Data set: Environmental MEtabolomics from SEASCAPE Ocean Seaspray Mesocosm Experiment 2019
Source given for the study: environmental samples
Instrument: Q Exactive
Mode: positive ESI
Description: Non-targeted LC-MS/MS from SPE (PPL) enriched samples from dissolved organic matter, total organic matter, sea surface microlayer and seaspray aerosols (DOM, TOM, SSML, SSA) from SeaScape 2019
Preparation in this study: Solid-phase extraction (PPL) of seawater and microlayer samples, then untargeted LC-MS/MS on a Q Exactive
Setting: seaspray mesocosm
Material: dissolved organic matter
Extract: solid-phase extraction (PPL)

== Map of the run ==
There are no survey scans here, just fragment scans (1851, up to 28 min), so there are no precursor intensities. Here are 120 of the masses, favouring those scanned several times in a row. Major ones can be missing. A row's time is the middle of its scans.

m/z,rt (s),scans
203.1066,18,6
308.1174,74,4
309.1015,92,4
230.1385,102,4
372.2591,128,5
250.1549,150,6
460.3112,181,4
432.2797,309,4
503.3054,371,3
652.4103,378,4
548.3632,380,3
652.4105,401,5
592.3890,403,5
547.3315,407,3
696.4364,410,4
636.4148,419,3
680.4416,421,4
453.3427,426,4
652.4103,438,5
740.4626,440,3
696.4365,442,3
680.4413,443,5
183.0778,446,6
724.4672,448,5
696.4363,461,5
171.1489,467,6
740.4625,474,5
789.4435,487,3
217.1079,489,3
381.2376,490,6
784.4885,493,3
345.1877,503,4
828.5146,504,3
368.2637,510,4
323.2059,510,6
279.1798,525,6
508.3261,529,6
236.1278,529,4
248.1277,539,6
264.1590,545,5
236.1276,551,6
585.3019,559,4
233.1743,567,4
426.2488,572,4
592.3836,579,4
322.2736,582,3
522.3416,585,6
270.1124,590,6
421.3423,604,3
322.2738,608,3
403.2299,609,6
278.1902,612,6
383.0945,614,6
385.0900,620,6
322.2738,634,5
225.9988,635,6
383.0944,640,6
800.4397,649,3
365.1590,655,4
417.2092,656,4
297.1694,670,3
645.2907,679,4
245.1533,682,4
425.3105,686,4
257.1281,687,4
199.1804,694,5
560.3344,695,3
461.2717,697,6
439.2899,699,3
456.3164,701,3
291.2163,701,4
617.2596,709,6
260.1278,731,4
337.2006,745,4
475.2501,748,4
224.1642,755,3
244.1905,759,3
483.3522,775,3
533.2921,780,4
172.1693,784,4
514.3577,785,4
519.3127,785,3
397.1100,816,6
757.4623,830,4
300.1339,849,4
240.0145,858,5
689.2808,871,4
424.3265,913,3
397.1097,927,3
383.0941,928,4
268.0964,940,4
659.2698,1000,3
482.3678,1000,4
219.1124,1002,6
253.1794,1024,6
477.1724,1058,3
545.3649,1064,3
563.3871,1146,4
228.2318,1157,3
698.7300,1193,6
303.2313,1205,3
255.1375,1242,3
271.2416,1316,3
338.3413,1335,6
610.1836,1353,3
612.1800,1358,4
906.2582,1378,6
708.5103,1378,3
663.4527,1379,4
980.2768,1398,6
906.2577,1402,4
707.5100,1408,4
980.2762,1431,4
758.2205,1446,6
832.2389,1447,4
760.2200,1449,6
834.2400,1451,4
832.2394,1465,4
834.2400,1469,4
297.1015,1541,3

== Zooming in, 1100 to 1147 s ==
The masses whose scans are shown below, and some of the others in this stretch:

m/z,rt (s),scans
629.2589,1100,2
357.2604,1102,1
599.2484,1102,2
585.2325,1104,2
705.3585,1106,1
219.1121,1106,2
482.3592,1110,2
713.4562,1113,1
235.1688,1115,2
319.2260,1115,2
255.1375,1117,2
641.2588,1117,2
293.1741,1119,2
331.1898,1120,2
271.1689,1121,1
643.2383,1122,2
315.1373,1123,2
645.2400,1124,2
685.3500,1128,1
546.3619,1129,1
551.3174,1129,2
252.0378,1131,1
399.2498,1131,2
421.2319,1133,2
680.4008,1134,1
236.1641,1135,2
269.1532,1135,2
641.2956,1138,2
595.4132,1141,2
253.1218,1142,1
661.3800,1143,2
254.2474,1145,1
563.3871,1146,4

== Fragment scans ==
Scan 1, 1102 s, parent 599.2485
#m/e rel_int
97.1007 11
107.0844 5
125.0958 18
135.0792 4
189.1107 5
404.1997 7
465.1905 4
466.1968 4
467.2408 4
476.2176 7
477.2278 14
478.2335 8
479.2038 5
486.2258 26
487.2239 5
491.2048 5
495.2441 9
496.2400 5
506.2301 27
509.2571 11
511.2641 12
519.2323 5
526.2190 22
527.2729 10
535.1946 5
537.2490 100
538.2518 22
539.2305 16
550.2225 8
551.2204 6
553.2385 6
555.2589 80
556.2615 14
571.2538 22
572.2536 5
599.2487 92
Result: Likely formula C33H34N4O7 ([M+H]+, ion C33H35N4O7+).
Peaks: 97.1007 C7H13+; 107.0844 C8H11+; 125.0958 C8H13O+; 404.1997 C29H26NO+; 466.1968 C25H28N3O6+; 476.2176 C27H30N3O5+; 477.2278 C30H29N4O2+; 478.2335 C27H32N3O5+; 486.2258 C30H32NO5+; 491.2048 C29H31O7+; 526.2190 C30H30N4O5+•; 537.2490 C32H33N4O4+; 555.2589 C32H35N4O5+; 571.2538 C32H35N4O6+; 599.2487 C33H35N4O7+ (precursor)

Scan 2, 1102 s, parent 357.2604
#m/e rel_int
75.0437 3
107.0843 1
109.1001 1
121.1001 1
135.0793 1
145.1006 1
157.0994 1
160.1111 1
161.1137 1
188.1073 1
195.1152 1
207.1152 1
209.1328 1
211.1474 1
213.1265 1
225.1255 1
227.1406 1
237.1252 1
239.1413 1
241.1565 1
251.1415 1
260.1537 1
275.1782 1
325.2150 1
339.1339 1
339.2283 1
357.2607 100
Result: Ion formula C18H38NaO5+; adduct and structure open. Another ion of the same compound would help confirm this.

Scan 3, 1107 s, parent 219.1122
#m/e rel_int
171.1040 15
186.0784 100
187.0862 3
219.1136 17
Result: Ion formula C12H15N2O2+; adduct and structure open.
Peaks: 186.0784 C11H10N2O+•; 219.1136 C12H15N2O2+ (precursor)
Ranked candidates for C12H14N2O2 [M+H]+: 2,2,4-trimethyl-8-nitro-1H-quinoline, CC1=CC(C)(C)Nc2c1cccc2[N+](=O)[O-] 0.14; something else 0.86

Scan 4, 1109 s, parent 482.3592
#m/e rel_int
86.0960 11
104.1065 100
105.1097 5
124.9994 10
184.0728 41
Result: Lipid LPC O-16:0 (C24H52NO6P, [M+H]+), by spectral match. Branching and the place of the chain on the backbone are not determined.
Peaks: 86.0960 C5H12N+; 104.1065 C5H14NO+; 124.9994 C2H6O4P+; 184.0728 C5H15NO4P+

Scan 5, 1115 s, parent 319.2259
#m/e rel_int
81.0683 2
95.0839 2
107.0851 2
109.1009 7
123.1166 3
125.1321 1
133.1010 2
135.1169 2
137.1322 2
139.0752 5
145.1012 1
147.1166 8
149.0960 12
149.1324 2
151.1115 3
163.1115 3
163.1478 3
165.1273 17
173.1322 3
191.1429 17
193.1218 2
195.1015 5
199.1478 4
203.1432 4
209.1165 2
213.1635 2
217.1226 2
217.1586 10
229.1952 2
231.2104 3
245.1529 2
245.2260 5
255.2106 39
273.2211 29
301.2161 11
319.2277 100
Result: Likely formula C20H30O3 ([M+H]+, ion C20H31O3+).
Peaks: 107.0851 C8H11+; 109.1009 C8H13+; 123.1166 C9H15+; 133.1010 C10H13+; 135.1169 C10H15+; 137.1322 C10H17+; 139.0752 C8H11O2+; 147.1166 C11H15+; 149.0960 C10H13O+; 151.1115 C10H15O+; 163.1115 C11H15O+; 163.1478 C12H19+; 165.1273 C11H17O+; 173.1322 C13H17+; 191.1429 C13H19O+; 193.1218 C12H17O2+; 195.1015 C11H15O3+; 199.1478 C15H19+; 203.1432 C14H19O+; 209.1165 C12H17O3+; 213.1635 C16H21+; 217.1226 C14H17O2+; 217.1586 C15H21O+; 229.1952 C17H25+; 231.2104 C17H27+; 245.1529 C16H21O2+; 245.2260 C18H29+; 255.2106 C19H27+; 273.2211 C19H29O+; 301.2161 C20H29O2+; 319.2277 C20H31O3+ (precursor)

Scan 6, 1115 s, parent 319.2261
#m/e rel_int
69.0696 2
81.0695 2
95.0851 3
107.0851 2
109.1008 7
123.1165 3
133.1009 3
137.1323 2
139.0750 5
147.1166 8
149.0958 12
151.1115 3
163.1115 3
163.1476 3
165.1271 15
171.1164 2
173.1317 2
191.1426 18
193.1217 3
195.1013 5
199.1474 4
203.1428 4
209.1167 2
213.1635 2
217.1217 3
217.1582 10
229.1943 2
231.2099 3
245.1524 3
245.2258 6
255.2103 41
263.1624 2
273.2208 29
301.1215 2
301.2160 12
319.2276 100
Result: Level 3: related to the [M+H-H2O]+ ion of 7-hydroxy-1,4a-dimethyl-9-oxo-7-propan-2-yl-2,3,4,4b,5,6,10,10a-octahydrophenanthrene-1-carboxylic acid, CC(C)C1(O)C=C2C(=O)CC3C(C)(C(=O)O)CCCC3(C)C2CC1, with +H2 (+2.0157 Da). Ion formula C20H31O3+. Probably two more hydrogens (a reduced form); the site is not known. The formula is firmer than the structure.
Peaks: 81.0695 C6H9+; 95.0851 C7H11+; 107.0851 C8H11+; 109.1008 C8H13+; 123.1165 C9H15+; 133.1009 C10H13+; 137.1323 C10H17+; 139.0750 C8H11O2+; 147.1166 C11H15+; 149.0958 C10H13O+; 151.1115 C10H15O+; 163.1115 C11H15O+; 163.1476 C12H19+; 165.1271 C11H17O+; 173.1317 C13H17+; 191.1426 C13H19O+; 199.1474 C15H19+; 203.1428 C14H19O+; 213.1635 C16H21+; 217.1582 C15H21O+; 229.1943 C17H25+; 231.2099 C17H27+; 245.1524 C16H21O2+; 245.2258 C18H29+; 255.2103 C19H27+; 273.2208 C19H29O+; 301.2160 C20H29O2+; 319.2276 C20H31O3+ (precursor)

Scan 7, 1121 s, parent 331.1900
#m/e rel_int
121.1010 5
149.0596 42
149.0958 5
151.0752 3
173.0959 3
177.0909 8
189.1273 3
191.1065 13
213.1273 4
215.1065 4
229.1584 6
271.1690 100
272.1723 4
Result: Likely formula C20H26O4 ([M+H]+, ion C20H27O4+).
Peaks: 121.1010 C9H13+; 149.0596 C9H9O2+; 149.0958 C10H13O+; 177.0909 C11H13O2+; 191.1065 C12H15O2+; 229.1584 C16H21O+; 271.1690 C18H23O2+

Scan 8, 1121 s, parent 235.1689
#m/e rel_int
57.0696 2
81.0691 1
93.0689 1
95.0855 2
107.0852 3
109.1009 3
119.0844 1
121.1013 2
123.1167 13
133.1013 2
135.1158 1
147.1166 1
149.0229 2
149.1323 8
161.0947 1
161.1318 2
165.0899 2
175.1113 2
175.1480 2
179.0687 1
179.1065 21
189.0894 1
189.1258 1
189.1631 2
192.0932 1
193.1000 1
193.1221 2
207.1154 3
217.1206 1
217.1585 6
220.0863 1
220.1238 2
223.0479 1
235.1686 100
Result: Likely formula C15H22O2 ([M+H]+, ion C15H23O2+).
Peaks: 57.0696 C4H9+; 81.0691 C6H9+; 93.0689 C7H9+; 95.0855 C7H11+; 107.0852 C8H11+; 109.1009 C8H13+; 119.0844 C9H11+; 121.1013 C9H13+; 123.1167 C9H15+; 133.1013 C10H13+; 135.1158 C10H15+; 147.1166 C11H15+; 149.1323 C11H17+; 161.1318 C12H17+; 165.0899 C10H13O2+; 175.1113 C12H15O+; 175.1480 C13H19+; 179.1065 C11H15O2+; 189.1631 C14H21+; 193.1221 C12H17O2+; 217.1585 C15H21O+; 235.1686 C15H23O2+ (precursor)
Ranked candidates for C15H22O2 [M+H]+: Valerenic acid, CC(=CC1CCC(C)C2CCC(C)=C12)C(=O)O 0.46; 3-(3,5-dimethyl-1-adamantyl)prop-2-enoic acid, CC12CC3CC(C)(C1)CC(C=CC(=O)O)(C3)C2 0.07; CC(=CC=CC1C(C)=CCCC1(C)C)C(=O)O 0.05; Albaflavenoid, CC1CCC2=C(C(=O)O)C(C)(C)C3CCC21C3 0.04; CC(=CC(=O)O)C=C1CCCC(C)=C1C(C)C 0.04; something else 0.34

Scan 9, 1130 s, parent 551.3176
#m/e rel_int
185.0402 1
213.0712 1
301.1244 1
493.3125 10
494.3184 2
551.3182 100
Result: Likely formula C28H48O9 ([M+Na]+, ion C28H48NaO9+).
Peaks: 301.1244 C12H22NaO7+; 493.3125 C26H46NaO7+; 551.3182 C28H48NaO9+ (precursor)
Ranked candidates for C28H48O9 [M+Na]+: CCCCCCCCc1ccc(OCCOCCOCCOCCOCCOCCOCC(=O)O)cc1 0.26; CC(C)(C)CC(C)(C)c1ccc(OCCOCCOCCOCCOCCOCCOCC(=O)O)cc1 (in silico) 0.14; something else 0.60

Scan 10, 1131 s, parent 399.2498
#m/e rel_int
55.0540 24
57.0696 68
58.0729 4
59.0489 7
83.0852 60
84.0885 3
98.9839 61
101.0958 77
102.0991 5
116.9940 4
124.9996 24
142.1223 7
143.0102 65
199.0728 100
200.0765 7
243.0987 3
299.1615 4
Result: C18H39O7P, seen as [M+H]+. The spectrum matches Tri(butoxyethyl)phosphate, CCCCOCCOP(=O)(OCCOCCCC)OCCOCCCC (MSI level 2). Regioisomers cannot be ruled out by MS2.
Peaks: 55.0540 C4H7+; 57.0696 C4H9+; 59.0489 C3H7O+; 83.0852 C6H11+; 98.9839 H4O4P+; 101.0958 C6H13O+; 124.9996 C2H6O4P+; 143.0102 C2H8O5P+; 199.0728 C6H16O5P+; 243.0987 C8H20O6P+; 299.1615 C12H28O6P+

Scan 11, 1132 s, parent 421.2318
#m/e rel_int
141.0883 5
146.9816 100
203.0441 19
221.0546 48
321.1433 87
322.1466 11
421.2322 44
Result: Elutes with scan 10, and together they fit one molecule, C18H39O7P, as [M+H]+ there and [M+Na]+ here. The ion is then C18H39NaO7P+.
Peaks: 141.0883 C6H14NaO2+; 146.9816 C2H5NaO4P+; 203.0441 C6H13NaO4P+; 221.0546 C6H15NaO5P+; 321.1433 C12H27NaO6P+; 421.2322 C18H39NaO7P+ (precursor)
Ranked candidates for C18H39O7P [M+Na]+: Tri(butoxyethyl)phosphate, CCCCOCCOP(=O)(OCCOCCCC)OCCOCCCC 0.17; something else 0.83

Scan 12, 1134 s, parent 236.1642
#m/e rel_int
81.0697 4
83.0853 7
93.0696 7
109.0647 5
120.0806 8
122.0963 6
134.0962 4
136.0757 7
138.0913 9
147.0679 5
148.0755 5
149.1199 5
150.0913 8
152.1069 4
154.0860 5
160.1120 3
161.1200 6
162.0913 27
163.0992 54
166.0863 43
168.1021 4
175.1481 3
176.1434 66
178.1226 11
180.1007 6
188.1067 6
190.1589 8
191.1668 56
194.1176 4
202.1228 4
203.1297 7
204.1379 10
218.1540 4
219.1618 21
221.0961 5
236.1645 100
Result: Likely formula C14H21NO2 ([M+H]+, ion C14H22NO2+).
Peaks: 81.0697 C6H9+; 83.0853 C6H11+; 93.0696 C7H9+; 109.0647 C7H9O+; 120.0806 C8H10N+; 122.0963 C8H12N+; 134.0962 C9H12N+; 136.0757 C8H10NO+; 138.0913 C8H12NO+; 148.0755 C9H10NO+; 150.0913 C9H12NO+; 152.1069 C9H14NO+; 154.0860 C8H12NO2+; 160.1120 C11H14N+; 162.0913 C10H12NO+; 163.0992 C10H13NO+•; 166.0863 C9H12NO2+; 168.1021 C9H14NO2+; 175.1481 C13H19+; 176.1434 C12H18N+; 178.1226 C11H16NO+; 180.1007 C10H14NO2+; 188.1067 C12H14NO+; 190.1589 C13H20N+; 191.1668 C13H21N+•; 194.1176 C11H16NO2+; 202.1228 C13H16NO+; 203.1297 C13H17NO+•; 204.1379 C13H18NO+; 218.1540 C14H20NO+; 219.1618 C14H21NO+•; 236.1645 C14H22NO2+ (precursor)

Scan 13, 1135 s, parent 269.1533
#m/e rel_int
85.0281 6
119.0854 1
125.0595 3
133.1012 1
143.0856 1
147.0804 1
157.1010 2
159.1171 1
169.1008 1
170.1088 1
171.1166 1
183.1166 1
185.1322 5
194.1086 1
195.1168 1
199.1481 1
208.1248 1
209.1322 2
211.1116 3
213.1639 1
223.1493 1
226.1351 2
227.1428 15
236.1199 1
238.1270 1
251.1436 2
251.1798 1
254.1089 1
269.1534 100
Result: Ion formula C18H21O2+; adduct and structure open.
Peaks: 85.0281 C4H5O2+; 119.0854 C9H11+; 125.0595 C7H9O2+; 133.1012 C10H13+; 143.0856 C11H11+; 147.0804 C10H11O+; 157.1010 C12H13+; 171.1166 C13H15+; 183.1166 C14H15+; 185.1322 C14H17+; 199.1481 C15H19+; 209.1322 C16H17+; 211.1116 C15H15O+; 213.1639 C16H21+; 226.1351 C16H18O+•; 227.1428 C16H19O+; 269.1534 C18H21O2+ (precursor)

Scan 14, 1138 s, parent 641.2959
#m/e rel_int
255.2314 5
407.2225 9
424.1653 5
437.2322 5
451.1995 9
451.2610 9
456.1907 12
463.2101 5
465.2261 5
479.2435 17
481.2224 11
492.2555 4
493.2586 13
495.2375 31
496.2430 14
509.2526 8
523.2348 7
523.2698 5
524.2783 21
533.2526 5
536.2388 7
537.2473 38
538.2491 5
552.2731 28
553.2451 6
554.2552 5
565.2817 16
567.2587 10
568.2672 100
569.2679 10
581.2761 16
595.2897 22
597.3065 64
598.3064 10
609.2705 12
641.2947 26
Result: Likely formula C36H40N4O7 ([M+H]+, ion C36H41N4O7+).
Peaks: 255.2314 C16H31O2+; 407.2225 C27H27N4+; 424.1653 C26H22N3O3+; 451.1995 C29H27N2O3+; 456.1907 C27H26N3O4+; 463.2101 C28H31O6+; 479.2435 C30H31N4O2+; 481.2224 C29H29N4O3+; 495.2375 C30H31N4O3+; 523.2698 C32H35N4O3+; 524.2783 C34H38NO4+; 536.2388 C29H34N3O7+; 537.2473 C32H33N4O4+; 552.2731 C35H38NO5+; 567.2587 C33H35N4O5+; 568.2672 C35H38NO6+; 595.2897 C35H39N4O5+; 597.3065 C35H41N4O5+; 609.2705 C35H37N4O6+; 641.2947 C36H41N4O7+ (precursor)
Ranked candidates for C36H40N4O7 [M+H]+: CCC1c2cc3[nH]c4c(c3C)C(=O)C(O)(C(=O)OC)c4c3nc(cc4[nH]c(cc(n2)C1C)c(C(C)=O)c4C)C(C)C3CCC(=O)OC 0.04; CCC1=C(C)C2=CC3=NC(=C(C)C3=CO)C=C3NC(=C(CC(=O)OC)C4=NC(=CC1=N2)C(C)=C4C(=O)OC)C(CCC(=O)OC)C3C 0.03; CCC1=C(C)C2=NC1=CC1=NC(=C(CC(=O)OC)C3=NC(=CC4=NC(=C2)C(C(C)O)=C4C)C(C)C3CCC(=O)OC)C(C(=O)O)=C1C (in silico) 0.03; something else 0.90

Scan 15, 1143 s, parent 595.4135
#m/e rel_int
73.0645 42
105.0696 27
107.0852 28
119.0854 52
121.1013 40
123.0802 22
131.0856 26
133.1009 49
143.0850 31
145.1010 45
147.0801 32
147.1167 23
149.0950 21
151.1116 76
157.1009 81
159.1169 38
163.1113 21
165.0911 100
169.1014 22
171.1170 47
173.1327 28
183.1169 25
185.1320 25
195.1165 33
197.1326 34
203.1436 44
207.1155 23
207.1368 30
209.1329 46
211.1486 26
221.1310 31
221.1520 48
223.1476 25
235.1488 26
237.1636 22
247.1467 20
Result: Formula C41H54O3 ([M+H]+), rings plus double bonds: 15. No structure assigned.
Peaks: 73.0645 C4H9O+; 105.0696 C8H9+; 107.0852 C8H11+; 119.0854 C9H11+; 121.1013 C9H13+; 123.0802 C8H11O+; 131.0856 C10H11+; 133.1009 C10H13+; 143.0850 C11H11+; 145.1010 C11H13+; 147.0801 C10H11O+; 147.1167 C11H15+; 149.0950 C10H13O+; 151.1116 C10H15O+; 157.1009 C12H13+; 159.1169 C12H15+; 163.1113 C11H15O+; 165.0911 C10H13O2+; 169.1014 C13H13+; 171.1170 C13H15+; 173.1327 C13H17+; 183.1169 C14H15+; 185.1320 C14H17+; 195.1165 C15H15+; 197.1326 C15H17+; 203.1436 C14H19O+; 207.1155 C16H15+; 207.1368 C13H19O2+; 209.1329 C16H17+; 211.1486 C16H19+; 223.1476 C17H19+; 237.1636 C18H21+; 247.1467 C19H19+

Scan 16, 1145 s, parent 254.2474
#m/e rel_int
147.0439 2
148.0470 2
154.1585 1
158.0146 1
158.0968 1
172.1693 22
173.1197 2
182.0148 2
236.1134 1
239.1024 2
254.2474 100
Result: Likely formula C16H31NO ([M+H]+, ion C16H32NO+). A better scan would help confirm this.
Peaks: 172.1693 C10H22NO+; 254.2474 C16H32NO+ (precursor)
Ranked candidates for C16H31NO [M+H]+: N-cyclohexyldecanamide, CCCCCCCCCC(=O)NC1CCCCC1 0.23; N-(3-methylcyclopentyl)decanamide, CCCCCCCCCC(=O)NC1CCC(C)C1 0.05; something else 0.72

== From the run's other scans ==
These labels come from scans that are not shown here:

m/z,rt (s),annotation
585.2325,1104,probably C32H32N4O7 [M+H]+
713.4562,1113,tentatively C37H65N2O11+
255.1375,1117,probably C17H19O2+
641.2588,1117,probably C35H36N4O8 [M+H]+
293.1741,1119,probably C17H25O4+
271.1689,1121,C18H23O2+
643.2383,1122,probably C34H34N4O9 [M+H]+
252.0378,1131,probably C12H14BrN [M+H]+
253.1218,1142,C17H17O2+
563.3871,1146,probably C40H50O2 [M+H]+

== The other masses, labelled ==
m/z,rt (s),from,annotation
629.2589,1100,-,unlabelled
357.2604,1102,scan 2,probably C18H38NaO5+
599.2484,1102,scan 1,probably C33H34N4O7 [M+H]+
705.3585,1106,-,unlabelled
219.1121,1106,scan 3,C12H15N2O2+
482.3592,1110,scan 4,"putatively LPC O-16:0, C24H52NO6P [M+H]+"
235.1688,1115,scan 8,probably C15H22O2 [M+H]+
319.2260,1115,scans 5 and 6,probably C20H30O3 [M+H]+
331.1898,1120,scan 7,probably C20H26O4 [M+H]+
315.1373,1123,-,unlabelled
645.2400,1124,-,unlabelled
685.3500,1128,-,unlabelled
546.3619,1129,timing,probably [M+NH4]+ of the molecule that gives 551.3174 (C28H48O9)
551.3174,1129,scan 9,probably C28H48O9 [M+Na]+
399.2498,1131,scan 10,"putatively Tri(butoxyethyl)phosphate, C18H39O7P [M+H]+, usually a lab contaminant"
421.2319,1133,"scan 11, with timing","probably [M+Na]+ of the molecule that gives 399.2498 (putatively Tri(butoxyethyl)phosphate), usually a lab contaminant"
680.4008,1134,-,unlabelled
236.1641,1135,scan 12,probably C14H21NO2 [M+H]+
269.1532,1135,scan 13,C18H21O2+
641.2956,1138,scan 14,probably C36H40N4O7 [M+H]+
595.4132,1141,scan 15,probably C41H54O3 [M+H]+
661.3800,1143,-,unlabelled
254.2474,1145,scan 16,probably C16H31NO [M+H]+

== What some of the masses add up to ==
- At 1129 s, 2 masses probably come from one molecule, C28H48O9: 551.3174 [M+Na]+ and 546.3619 [M+NH4]+.
- At 1131 s, 2 masses probably come from one molecule, putatively Tri(butoxyethyl)phosphate (C18H39O7P), usually a lab contaminant: 399.2498 [M+H]+ and 421.2319 [M+Na]+.